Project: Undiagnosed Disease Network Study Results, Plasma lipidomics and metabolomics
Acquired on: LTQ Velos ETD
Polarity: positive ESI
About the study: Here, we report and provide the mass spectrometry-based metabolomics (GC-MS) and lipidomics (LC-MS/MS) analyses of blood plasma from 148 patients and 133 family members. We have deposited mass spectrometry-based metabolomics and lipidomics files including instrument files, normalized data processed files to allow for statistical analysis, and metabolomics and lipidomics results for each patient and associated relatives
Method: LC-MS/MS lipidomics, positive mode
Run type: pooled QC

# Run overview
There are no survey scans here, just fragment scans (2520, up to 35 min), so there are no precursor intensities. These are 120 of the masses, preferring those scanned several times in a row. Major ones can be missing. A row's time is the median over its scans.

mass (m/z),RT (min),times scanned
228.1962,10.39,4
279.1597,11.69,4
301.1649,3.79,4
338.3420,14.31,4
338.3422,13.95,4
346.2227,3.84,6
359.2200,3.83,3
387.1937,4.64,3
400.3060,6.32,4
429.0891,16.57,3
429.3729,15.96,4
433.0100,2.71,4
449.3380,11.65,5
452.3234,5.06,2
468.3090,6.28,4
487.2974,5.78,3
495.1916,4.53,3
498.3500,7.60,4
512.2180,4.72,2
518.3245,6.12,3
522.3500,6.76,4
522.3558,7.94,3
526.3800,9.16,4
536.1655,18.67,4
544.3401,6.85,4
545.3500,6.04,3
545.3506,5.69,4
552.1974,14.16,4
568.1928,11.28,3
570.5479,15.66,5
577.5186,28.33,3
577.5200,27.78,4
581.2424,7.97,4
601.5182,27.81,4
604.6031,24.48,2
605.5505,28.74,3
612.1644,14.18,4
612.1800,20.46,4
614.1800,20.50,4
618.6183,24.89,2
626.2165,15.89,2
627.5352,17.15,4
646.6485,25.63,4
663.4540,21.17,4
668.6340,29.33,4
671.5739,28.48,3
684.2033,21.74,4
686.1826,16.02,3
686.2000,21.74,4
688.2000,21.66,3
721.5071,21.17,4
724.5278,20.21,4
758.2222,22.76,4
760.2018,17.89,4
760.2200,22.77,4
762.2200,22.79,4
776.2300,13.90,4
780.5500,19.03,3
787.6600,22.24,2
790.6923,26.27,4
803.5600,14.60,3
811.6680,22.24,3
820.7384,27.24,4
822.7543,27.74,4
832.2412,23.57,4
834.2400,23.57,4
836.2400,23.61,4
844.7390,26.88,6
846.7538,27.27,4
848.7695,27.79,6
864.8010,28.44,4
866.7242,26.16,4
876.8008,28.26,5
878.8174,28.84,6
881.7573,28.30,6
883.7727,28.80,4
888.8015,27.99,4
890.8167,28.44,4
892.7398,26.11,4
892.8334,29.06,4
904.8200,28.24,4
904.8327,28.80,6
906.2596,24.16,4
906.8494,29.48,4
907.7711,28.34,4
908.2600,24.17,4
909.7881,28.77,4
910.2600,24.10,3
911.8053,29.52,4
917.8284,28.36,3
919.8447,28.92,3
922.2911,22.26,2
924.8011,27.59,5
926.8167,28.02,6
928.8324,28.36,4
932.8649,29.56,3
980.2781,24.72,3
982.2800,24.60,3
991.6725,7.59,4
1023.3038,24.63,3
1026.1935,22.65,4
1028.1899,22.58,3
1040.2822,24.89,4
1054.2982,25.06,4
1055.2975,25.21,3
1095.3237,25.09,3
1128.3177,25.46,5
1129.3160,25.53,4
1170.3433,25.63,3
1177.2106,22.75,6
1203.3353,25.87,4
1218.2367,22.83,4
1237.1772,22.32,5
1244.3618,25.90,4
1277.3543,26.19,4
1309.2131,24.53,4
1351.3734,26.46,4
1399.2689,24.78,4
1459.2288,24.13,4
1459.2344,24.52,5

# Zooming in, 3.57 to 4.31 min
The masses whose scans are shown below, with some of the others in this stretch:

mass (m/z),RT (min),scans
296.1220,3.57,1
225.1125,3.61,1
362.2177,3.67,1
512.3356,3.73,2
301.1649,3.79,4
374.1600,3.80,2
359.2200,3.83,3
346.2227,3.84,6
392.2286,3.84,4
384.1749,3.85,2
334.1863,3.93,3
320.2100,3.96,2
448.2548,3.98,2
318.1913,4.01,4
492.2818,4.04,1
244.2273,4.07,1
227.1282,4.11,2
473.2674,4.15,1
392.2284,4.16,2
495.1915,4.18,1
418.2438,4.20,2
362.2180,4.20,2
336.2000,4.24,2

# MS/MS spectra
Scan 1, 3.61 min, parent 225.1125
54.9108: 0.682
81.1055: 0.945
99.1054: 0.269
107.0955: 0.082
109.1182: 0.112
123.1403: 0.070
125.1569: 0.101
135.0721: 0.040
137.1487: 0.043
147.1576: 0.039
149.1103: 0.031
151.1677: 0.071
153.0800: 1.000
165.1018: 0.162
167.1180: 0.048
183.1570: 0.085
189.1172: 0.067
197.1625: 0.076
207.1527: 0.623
Best ion formula, uncertain: C12H17O4+. This scan alone may not settle the call. Much of the strong signal is not assigned to this ion.

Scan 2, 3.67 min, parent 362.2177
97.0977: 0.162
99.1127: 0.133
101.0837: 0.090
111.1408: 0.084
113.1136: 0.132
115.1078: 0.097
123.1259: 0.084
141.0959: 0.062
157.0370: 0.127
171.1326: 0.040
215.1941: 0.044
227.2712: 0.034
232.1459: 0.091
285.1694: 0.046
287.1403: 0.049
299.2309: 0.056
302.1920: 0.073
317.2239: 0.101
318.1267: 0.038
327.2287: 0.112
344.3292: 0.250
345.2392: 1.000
Composition C17H32NO7+; not identified further. This scan alone may not settle the call. Much of the strong signal is not assigned to this ion.

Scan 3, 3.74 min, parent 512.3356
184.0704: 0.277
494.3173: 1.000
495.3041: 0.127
Composition C24H51NO8P+; not identified further. This scan alone may not settle the call. Much of the strong signal is not assigned to this ion.

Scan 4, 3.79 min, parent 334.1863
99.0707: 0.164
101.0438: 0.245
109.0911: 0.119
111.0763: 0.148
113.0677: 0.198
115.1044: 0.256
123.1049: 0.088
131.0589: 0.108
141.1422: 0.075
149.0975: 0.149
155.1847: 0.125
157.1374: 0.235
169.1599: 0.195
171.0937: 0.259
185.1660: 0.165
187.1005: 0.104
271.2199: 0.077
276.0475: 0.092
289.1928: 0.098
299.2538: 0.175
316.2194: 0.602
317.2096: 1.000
Composition C15H28NO7+; not identified further. This scan alone may not settle the call.

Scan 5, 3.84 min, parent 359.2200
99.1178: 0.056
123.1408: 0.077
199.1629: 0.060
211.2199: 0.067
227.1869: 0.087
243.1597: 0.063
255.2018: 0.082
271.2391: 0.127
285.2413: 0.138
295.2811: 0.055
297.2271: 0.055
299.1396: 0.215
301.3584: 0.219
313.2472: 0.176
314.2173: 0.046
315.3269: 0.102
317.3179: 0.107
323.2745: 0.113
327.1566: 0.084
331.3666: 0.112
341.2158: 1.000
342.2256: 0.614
Best ion formula, uncertain: C22H31O4+. This scan alone may not settle the call.

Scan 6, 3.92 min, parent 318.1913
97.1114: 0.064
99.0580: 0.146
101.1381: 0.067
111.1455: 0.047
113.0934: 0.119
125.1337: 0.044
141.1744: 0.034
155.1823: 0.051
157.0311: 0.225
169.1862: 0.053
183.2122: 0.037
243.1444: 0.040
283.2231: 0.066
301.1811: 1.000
Composition C15H28NO6+; not identified further. This scan alone may not settle the call. Much of the strong signal is not assigned to this ion.

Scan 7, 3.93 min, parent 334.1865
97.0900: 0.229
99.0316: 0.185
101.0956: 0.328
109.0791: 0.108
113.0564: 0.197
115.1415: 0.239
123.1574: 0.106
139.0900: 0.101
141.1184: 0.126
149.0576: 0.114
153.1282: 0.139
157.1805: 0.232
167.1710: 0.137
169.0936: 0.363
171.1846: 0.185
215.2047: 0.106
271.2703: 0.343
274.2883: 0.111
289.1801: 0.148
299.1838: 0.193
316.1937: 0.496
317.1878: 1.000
Best ion formula, uncertain: C15H28NO7+. This scan alone may not settle the call.

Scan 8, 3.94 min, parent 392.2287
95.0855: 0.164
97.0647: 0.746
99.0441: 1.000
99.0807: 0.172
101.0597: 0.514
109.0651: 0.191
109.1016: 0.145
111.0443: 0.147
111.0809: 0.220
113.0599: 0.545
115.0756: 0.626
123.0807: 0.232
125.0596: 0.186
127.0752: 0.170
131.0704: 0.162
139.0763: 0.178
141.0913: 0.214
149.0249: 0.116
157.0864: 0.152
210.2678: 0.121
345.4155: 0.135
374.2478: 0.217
Fragments: 99.0441 C5H7O2+, 97.0647 C6H9O+. Best ion formula, uncertain: C18H34NO8+.

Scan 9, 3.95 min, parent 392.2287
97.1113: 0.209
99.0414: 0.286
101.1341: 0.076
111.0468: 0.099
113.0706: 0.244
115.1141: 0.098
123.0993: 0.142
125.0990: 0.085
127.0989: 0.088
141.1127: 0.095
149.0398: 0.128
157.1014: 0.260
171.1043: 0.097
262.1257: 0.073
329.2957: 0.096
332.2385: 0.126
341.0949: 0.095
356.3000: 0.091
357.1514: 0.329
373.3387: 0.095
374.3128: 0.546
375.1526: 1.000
Best ion formula, uncertain: C18H34NO8+. This scan alone may not settle the call. Much of the strong signal is not assigned to this ion.

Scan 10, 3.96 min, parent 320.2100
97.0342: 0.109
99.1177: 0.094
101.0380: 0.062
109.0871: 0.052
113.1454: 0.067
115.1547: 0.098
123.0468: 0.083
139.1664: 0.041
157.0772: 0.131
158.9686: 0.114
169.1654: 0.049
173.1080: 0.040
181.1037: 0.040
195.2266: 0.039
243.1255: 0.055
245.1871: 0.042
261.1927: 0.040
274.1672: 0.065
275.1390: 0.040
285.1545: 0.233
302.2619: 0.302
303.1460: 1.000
By mass alone: 101.0380 C8H5+, 99.1177 C7H15+. No confident formula. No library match.

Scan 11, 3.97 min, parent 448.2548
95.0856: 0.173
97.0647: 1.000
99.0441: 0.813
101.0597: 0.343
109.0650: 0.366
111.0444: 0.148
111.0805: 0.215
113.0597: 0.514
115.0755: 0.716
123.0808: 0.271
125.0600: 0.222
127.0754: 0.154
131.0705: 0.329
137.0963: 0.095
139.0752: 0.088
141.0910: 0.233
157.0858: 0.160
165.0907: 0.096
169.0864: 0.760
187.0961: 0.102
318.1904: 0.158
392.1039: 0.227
Fragment formulas: 99.0441 C5H7O2+, 97.0647 C6H9O+. Best ion formula, uncertain: C21H38NO9+.

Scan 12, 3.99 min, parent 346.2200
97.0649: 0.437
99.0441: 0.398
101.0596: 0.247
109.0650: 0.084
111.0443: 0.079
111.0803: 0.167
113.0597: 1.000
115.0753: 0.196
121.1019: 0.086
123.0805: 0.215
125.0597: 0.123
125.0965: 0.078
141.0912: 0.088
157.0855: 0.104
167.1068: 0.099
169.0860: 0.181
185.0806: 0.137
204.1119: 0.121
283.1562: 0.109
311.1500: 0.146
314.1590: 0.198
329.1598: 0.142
Peaks explained: 113.0597 C6H9O2+, 97.0649 C6H9O+. Ion C17H32NO6+, likely [M+NH4]+ of C17H28O6; structure open.

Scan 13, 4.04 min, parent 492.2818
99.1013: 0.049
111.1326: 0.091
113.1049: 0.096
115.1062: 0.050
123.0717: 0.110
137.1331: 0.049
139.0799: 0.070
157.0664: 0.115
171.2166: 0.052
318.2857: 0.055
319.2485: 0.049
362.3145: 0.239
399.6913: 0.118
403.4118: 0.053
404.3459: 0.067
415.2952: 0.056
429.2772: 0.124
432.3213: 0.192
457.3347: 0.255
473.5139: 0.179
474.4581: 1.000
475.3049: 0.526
Best ion formula, uncertain: C23H42NO10+. This scan alone may not settle the call. Much of the strong signal is not assigned to this ion.

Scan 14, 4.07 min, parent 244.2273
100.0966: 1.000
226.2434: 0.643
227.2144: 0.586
Best ion formula, uncertain: C14H30NO2+. This scan alone may not settle the call.

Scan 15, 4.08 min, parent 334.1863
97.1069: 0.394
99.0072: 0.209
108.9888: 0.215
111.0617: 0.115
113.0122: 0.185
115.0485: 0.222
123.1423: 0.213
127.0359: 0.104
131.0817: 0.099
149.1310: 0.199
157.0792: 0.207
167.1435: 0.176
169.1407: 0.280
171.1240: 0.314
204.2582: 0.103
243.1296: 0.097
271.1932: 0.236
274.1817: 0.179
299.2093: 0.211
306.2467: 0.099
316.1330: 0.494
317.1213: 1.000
Composition C15H28NO7+; not identified further. This scan alone may not settle the call.

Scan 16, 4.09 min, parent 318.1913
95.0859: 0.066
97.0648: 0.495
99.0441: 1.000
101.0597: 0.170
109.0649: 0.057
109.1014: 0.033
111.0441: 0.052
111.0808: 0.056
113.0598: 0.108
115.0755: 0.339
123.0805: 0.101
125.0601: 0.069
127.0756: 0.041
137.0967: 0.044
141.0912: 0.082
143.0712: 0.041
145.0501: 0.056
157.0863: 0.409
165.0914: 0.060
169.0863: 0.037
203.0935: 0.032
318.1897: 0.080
Peaks explained: 157.0863 C8H13O3+, 115.0755 C6H11O2+, 99.0441 C5H7O2+, 97.0648 C6H9O+. Ion C15H28NO6+, likely [M+NH4]+ of C15H24O6; structure open.
Ranked candidates for C15H24O6 [M+NH4]+:
- 0.11 CC=COC1C(C2COC(C)(C)O2)OC2OC(C)(C)OC21
- 0.89 none of these

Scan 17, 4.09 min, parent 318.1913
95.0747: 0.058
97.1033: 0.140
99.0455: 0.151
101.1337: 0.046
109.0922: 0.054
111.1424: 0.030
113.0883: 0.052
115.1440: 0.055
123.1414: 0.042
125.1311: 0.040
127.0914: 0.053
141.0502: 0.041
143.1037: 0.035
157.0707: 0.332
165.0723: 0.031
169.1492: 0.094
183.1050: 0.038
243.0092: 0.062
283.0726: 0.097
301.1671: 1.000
Composition C15H28NO6+; not identified further. This scan alone may not settle the call.

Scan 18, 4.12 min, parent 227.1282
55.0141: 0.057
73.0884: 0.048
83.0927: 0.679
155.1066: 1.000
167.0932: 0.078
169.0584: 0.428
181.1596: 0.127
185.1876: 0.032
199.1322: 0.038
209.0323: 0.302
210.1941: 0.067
Best ion formula, uncertain: C12H19O4+. Much of the strong signal is not assigned to this ion.

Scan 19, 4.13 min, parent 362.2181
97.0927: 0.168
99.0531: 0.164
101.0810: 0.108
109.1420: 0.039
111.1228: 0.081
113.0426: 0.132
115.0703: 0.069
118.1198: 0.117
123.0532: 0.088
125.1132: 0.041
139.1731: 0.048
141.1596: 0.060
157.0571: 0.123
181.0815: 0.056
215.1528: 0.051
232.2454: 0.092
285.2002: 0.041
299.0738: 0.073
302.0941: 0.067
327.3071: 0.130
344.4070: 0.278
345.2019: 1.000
Best ion formula, uncertain: C17H32NO7+. This scan alone may not settle the call. Much of the strong signal is not assigned to this ion.

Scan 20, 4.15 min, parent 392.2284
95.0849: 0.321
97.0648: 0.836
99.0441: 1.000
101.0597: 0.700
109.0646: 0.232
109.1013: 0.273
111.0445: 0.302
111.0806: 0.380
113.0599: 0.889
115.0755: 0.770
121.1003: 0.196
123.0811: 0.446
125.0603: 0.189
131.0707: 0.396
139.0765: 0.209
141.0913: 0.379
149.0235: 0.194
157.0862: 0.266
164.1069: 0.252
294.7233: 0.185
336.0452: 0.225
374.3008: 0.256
Assigned ions: 123.0811 C8H11O+, 115.0755 C6H11O2+, 113.0599 C6H9O2+, 101.0597 C5H9O2+, 99.0441 C5H7O2+, 97.0648 C6H9O+. Best ion formula, uncertain: C18H34NO8+.

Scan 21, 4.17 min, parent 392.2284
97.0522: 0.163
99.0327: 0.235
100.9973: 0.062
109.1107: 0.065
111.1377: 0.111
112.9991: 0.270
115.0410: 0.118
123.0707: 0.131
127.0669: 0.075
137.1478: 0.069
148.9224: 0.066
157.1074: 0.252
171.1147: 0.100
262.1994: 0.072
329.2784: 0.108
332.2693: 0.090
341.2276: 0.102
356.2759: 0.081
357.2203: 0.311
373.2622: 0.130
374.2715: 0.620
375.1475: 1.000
Best ion formula, uncertain: C18H34NO8+. This scan alone may not settle the call. Much of the strong signal is not assigned to this ion.

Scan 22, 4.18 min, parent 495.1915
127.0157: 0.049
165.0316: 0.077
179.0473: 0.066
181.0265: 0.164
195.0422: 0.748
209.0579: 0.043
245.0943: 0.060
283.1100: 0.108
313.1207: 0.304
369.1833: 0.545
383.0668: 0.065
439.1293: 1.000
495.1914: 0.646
Mass differences fit C4H8 to 439.1293. Formula candidates: C21H37O9P2+, score 0.53. The first would be C21H36O9P2 as [M+H]+. If C21H37O9P2+: assigned ions: 439.1293 C17H29O9P2+, 195.0422 C6H12O5P+. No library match.

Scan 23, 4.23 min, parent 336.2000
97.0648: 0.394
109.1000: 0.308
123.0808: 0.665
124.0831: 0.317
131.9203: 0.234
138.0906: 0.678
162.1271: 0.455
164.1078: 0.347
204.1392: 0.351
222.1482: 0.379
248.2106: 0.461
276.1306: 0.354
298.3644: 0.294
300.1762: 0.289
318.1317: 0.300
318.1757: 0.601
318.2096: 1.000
By mass alone: 164.1078 C10H14NO+, 162.1271 C11H16N+, 123.0808 C8H11O+. No confident formula. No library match.

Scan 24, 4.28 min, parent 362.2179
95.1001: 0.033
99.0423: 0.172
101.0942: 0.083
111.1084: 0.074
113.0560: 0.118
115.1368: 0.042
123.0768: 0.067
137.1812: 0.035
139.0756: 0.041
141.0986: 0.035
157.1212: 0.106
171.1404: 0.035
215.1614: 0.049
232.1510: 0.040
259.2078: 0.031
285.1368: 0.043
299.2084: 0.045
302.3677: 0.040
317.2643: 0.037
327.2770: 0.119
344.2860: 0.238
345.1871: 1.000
Composition C17H32NO7+; not identified further. This scan alone may not settle the call.

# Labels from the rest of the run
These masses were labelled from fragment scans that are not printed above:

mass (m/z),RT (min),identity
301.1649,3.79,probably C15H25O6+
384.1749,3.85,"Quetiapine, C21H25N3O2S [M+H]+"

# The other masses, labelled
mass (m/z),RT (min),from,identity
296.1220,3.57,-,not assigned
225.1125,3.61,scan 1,tentatively C12H17O4+ (the spectrum may be mixed)
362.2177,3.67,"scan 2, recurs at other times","probably C17H32NO7+ (the spectrum may be mixed) (perhaps background, or a peak's tail)"
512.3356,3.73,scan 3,probably C24H51NO8P+ (the spectrum may be mixed)
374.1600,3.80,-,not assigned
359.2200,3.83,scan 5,tentatively C22H31O4+
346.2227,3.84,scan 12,probably C17H28O6 [M+NH4]+
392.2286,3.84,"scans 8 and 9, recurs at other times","tentatively C18H34NO8+ (perhaps background, or a peak's tail)"
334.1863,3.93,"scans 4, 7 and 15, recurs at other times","probably C15H28NO7+ (perhaps background, or a peak's tail)"
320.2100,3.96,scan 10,not assigned
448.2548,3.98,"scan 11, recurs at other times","tentatively C21H38NO9+ (perhaps background, or a peak's tail)"
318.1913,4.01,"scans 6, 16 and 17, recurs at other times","probably C15H24O6 [M+NH4]+ (perhaps background, or a peak's tail)"
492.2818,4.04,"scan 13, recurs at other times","tentatively C23H42NO10+ (the spectrum may be mixed) (perhaps background, or a peak's tail)"
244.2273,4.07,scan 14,tentatively C14H30NO2+
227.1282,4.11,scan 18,tentatively C12H19O4+ (the spectrum may be mixed)
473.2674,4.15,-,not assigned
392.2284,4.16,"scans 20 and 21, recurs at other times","tentatively C18H34NO8+ (perhaps background, or a peak's tail)"
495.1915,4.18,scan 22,not assigned
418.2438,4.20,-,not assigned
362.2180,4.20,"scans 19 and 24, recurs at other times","tentatively C17H32NO7+ (the spectrum may be mixed) (perhaps background, or a peak's tail)"
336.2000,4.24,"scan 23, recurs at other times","not assigned (perhaps background, or a peak's tail)"